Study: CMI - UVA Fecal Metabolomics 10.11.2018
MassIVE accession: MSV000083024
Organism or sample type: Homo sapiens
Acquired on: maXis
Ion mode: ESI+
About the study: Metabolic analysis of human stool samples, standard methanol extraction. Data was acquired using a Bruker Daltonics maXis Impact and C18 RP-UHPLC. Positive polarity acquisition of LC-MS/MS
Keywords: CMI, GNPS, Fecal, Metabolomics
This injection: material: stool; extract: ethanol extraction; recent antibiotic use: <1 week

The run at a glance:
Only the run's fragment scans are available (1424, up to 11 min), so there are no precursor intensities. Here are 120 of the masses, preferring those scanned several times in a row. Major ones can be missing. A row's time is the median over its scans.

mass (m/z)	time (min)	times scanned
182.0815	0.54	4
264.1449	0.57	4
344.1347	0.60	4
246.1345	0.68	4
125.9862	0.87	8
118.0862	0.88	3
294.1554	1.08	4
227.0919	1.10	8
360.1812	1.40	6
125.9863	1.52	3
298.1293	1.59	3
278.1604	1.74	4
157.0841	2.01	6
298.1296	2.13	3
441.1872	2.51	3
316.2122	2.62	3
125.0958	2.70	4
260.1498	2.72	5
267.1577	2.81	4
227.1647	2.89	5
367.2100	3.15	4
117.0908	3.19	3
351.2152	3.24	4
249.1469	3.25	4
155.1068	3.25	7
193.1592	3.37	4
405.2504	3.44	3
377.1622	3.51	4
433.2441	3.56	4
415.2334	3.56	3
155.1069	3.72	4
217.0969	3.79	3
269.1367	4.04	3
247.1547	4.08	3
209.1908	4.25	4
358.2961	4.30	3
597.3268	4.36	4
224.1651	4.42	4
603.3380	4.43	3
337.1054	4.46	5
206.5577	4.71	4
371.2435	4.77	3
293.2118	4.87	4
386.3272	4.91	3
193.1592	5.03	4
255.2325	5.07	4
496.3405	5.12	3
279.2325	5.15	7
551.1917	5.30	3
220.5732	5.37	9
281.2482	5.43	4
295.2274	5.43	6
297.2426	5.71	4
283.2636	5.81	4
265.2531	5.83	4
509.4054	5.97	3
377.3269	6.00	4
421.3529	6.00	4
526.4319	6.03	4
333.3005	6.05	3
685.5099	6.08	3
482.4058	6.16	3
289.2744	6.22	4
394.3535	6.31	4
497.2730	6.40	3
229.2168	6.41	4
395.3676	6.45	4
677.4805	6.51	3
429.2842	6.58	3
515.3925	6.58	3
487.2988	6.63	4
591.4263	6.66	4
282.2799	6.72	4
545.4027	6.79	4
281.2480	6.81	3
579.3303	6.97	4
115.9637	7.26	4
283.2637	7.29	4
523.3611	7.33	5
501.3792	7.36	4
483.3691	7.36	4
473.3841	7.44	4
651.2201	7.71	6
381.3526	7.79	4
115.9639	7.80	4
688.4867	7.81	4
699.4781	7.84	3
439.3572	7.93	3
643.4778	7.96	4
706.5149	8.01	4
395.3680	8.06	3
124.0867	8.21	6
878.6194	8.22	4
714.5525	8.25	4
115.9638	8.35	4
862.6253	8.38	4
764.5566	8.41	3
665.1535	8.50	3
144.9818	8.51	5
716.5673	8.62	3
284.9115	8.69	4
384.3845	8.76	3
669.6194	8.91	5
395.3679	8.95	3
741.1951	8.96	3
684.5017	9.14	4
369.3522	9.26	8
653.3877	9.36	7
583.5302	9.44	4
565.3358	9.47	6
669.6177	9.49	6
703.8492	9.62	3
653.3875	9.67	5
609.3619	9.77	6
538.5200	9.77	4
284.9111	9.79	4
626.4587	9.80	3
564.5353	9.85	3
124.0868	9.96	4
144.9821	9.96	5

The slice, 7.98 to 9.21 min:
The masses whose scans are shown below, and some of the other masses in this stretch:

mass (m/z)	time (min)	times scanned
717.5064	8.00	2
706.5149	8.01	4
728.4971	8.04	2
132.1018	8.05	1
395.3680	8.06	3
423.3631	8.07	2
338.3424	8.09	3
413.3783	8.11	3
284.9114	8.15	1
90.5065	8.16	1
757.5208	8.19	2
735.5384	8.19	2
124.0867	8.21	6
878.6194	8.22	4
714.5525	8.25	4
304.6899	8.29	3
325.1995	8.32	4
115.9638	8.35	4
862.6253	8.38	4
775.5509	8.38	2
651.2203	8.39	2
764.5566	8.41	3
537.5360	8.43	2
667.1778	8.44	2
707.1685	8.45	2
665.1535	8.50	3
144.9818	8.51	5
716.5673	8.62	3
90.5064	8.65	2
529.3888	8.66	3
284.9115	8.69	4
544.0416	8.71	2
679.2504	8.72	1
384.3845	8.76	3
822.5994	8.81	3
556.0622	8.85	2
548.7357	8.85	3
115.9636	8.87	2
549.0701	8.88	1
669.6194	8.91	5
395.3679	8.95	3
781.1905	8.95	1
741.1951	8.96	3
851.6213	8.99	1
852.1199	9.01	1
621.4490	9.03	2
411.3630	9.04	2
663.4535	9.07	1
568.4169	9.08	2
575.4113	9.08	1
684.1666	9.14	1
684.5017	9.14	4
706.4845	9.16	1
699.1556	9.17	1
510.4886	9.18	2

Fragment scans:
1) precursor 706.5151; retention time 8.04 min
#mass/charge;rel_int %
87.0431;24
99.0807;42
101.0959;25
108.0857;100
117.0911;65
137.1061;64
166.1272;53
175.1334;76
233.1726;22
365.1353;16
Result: Small ions: 117.0911 C6H13O2+, 101.0959 C6H13O+, 99.0807 C6H11O+. No confident formula. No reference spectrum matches.

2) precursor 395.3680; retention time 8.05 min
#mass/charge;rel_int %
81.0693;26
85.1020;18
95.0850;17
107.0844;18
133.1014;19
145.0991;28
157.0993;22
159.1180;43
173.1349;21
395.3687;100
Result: Ion formula probably C29H47+. This scan alone may not settle the call.

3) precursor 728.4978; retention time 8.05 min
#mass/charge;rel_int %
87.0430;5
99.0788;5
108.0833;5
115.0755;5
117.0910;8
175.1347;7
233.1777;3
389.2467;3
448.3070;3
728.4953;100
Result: Small ions: 117.0910 C6H13O2+, 115.0755 C6H11O2+. No confident formula. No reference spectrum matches.

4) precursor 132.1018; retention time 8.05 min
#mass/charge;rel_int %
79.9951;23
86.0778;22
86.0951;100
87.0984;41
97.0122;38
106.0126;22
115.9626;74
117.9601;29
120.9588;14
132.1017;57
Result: The ion is C6H14NO2+. This scan alone may not settle the call. Some main peaks are unassigned, so the spectrum may be mixed.

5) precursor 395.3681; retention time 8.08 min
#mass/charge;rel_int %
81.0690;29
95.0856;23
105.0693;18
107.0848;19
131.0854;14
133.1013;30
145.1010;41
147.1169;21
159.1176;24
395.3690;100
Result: Ion formula probably C29H47+. Class: Steroids and steroid derivatives.
Peak assignments: 81.0690 = C6H9+; 95.0856 = C7H11+; 105.0693 = C8H9+; 107.0848 = C8H11+; 131.0854 = C10H11+; 133.1013 = C10H13+; 145.1010 = C11H13+; 147.1169 = C11H15+; 159.1176 = C12H15+; 395.3690 = C29H47+ precursor
Candidates, with the chance of each: Ikshusterol, CCC(CCC(C)C1CCC2C3C(O)C=C4CC(O)CCC4(C)C3CCC12C)C(C)C as [M+H-2H2O]+: 19%; Stigmast-4-ene-3,6-diol, CCC(CCC(C)C1CCC2C3CC(O)C4=CC(O)CCC4(C)C3CCC12C)C(C)C as [M+H-2H2O]+: 4%; CCC(CCC(C)C1CCC2C3C=CC4=CC=CCC4(C)C3CCC12C)C(C)C as [M+H]+: 4%; none of these: 73%

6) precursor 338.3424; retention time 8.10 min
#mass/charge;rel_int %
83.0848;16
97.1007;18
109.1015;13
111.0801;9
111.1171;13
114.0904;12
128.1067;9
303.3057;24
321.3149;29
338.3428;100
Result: Tentatively the lipid FA 22:1 amide (C22H43NO, [M+H]+).
Peak assignments: 83.0848 = C6H11+; 97.1007 = C7H13+; 109.1015 = C8H13+; 111.0801 = C7H11O+; 111.1171 = C8H15+; 114.0904 = C6H12NO+; 128.1067 = C7H14NO+; 321.3149 = C22H41O+ (NH3 lost); 338.3428 = C22H44NO+ precursor

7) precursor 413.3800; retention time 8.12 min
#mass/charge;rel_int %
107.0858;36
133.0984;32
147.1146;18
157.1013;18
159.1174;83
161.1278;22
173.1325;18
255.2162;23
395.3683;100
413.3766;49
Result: The ion is C29H49O+. This scan alone may not settle the call.
Peak assignments: 107.0858 = C8H11+; 157.1013 = C12H13+; 159.1174 = C12H15+; 173.1325 = C13H17+; 395.3683 = C29H47+ (H2O lost); 413.3766 = C29H49O+ precursor
Candidates, with the chance of each: Ikshusterol, CCC(CCC(C)C1CCC2C3C(O)C=C4CC(O)CCC4(C)C3CCC12C)C(C)C as [M+H-H2O]+: 8%; CC(C)CCCC(C)C1CCC2C3CC45C(=O)C(C)CC4CCC5(C)C3CCC12C as [M+H]+: 7%; none of these: 85%

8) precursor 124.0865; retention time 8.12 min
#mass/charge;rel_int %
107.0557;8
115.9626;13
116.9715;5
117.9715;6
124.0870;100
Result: Ion formula probably C6H10N3+. This scan alone may not settle the call.

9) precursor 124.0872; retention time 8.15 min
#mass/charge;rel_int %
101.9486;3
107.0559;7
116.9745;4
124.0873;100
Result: Ion formula probably C6H10N3+.

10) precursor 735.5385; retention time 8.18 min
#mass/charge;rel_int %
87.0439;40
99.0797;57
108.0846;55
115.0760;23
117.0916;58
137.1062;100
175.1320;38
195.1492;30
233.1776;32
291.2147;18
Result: Small ions: 87.0439 C4H7O2+. No confident formula. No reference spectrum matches.

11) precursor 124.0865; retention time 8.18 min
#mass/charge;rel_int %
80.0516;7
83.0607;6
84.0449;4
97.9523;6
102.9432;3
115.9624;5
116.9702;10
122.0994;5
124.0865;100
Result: Ion formula probably C6H10N3+. This scan alone may not settle the call.

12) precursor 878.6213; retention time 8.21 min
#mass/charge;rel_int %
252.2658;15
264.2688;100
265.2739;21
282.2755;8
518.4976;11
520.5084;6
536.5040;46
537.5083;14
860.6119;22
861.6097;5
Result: Tentatively the lipid Hex2Cer 34:1;O3 (C46H87NO14, [M+H]+).
Peak assignments: 264.2688 = C18H34N+; 520.5084 = C34H66NO2+; 536.5040 = C34H66NO3+; 860.6119 = C46H86NO13+ (H2O lost)

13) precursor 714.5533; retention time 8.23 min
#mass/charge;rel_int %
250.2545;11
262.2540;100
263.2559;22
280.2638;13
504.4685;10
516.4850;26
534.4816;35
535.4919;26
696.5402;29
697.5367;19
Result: The ion is C40H76NO9+.

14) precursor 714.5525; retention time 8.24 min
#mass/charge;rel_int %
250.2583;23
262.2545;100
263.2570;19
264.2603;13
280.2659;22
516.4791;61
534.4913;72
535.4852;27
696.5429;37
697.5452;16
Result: The ion is C40H76NO9+.

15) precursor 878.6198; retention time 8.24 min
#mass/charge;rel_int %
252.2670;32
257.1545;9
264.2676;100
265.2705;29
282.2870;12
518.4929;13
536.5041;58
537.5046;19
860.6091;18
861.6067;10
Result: Tentatively the lipid Hex2Cer 34:1;O3 (C46H87NO14, [M+H]+).
Peak assignments: 257.1545 = C17H21O2+; 264.2676 = C18H34N+; 518.4929 = C34H64NO2+; 536.5041 = C34H66NO3+; 860.6091 = C46H86NO13+ (H2O lost)

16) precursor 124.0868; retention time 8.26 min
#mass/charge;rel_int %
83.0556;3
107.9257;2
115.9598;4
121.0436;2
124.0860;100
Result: The ion is C6H10N3+. This scan alone may not settle the call.

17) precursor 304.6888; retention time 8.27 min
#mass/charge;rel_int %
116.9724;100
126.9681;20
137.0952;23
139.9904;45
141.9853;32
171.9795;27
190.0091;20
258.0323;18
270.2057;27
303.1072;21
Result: No confident formula. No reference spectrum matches.

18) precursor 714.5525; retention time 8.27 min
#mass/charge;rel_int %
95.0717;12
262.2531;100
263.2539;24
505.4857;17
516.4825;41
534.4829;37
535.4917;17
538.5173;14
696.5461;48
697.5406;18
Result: Ion C40H76NO9+, likely [M+H]+ of C40H75NO9; structure open.

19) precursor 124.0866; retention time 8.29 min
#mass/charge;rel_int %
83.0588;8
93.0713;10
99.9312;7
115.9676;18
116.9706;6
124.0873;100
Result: The ion is C6H10N3+. This scan alone may not settle the call.

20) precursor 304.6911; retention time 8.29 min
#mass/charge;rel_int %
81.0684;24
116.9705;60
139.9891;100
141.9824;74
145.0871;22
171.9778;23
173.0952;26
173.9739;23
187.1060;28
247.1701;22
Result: No confident formula. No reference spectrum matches.

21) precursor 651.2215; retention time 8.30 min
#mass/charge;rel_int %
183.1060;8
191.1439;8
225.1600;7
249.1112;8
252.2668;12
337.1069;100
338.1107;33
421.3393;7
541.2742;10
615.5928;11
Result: Ion formula probably C36H36NaO10+.
Peak assignments: 191.1439 = C13H19O+; 249.1112 = C14H17O4+; 337.1069 = C20H17O5+

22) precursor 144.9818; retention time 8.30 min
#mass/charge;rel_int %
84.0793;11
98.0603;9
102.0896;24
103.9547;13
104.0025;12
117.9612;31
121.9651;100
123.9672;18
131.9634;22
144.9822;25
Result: Reads as inorganic or metal-containing ion.

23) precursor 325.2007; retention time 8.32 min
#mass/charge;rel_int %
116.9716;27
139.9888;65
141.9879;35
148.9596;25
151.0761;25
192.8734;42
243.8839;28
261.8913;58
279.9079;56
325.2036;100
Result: No confident formula. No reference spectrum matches.

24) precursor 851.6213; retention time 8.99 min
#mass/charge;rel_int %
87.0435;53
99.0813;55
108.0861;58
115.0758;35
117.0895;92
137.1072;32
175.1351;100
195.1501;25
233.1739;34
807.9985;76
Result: Small ions: 137.1072 C8H13N2+, 115.0758 C6H11O2+, 87.0435 C4H7O2+. No confident formula. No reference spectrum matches.

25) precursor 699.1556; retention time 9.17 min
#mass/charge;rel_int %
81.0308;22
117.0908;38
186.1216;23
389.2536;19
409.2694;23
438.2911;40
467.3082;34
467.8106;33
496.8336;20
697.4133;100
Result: Small ions: 117.0908 C6H13O2+. No confident formula. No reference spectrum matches.

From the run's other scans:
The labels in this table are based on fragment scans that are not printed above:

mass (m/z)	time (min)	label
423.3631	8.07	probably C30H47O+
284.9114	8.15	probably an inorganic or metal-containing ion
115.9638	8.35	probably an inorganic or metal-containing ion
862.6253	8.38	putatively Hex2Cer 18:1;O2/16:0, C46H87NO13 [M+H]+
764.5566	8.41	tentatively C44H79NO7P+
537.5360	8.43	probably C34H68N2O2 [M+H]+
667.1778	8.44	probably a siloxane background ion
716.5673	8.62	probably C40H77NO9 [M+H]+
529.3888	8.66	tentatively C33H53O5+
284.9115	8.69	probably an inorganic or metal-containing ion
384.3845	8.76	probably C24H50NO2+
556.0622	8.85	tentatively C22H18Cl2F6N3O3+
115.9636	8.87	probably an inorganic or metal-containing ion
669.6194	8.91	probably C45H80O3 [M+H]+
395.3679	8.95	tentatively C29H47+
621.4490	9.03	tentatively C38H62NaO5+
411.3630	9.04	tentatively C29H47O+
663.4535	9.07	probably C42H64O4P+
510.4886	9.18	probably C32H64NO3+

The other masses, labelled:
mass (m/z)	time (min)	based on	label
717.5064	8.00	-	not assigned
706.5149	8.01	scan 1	not assigned
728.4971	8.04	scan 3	not assigned
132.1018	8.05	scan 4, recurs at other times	probably C6H14NO2+ (the spectrum may be mixed) (perhaps background, or a peak's tail)
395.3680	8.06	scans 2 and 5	tentatively C29H47+
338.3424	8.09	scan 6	tentatively FA 22:1 amide, C22H43NO [M+H]+, usually a lab contaminant
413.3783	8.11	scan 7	probably C29H49O+
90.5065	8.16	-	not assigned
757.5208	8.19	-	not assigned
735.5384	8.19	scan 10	not assigned
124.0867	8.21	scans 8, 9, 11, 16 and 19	tentatively C6H10N3+
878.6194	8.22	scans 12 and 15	tentatively Hex2Cer 34:1;O3, C46H87NO14 [M+H]+
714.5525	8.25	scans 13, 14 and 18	probably C40H75NO9 [M+H]+
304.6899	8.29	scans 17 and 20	not assigned
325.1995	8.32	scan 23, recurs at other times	not assigned (perhaps background, or a peak's tail)
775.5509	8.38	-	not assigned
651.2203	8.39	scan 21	tentatively C36H36NaO10+
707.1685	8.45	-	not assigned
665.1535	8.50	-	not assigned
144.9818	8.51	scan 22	probably an inorganic or metal-containing ion
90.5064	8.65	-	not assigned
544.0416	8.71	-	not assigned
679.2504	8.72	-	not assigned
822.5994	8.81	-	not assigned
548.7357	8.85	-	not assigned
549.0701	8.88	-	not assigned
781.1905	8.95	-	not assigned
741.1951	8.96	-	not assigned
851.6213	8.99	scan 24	not assigned
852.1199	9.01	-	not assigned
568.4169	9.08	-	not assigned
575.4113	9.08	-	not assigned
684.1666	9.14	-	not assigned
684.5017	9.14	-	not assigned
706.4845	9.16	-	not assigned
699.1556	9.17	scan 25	not assigned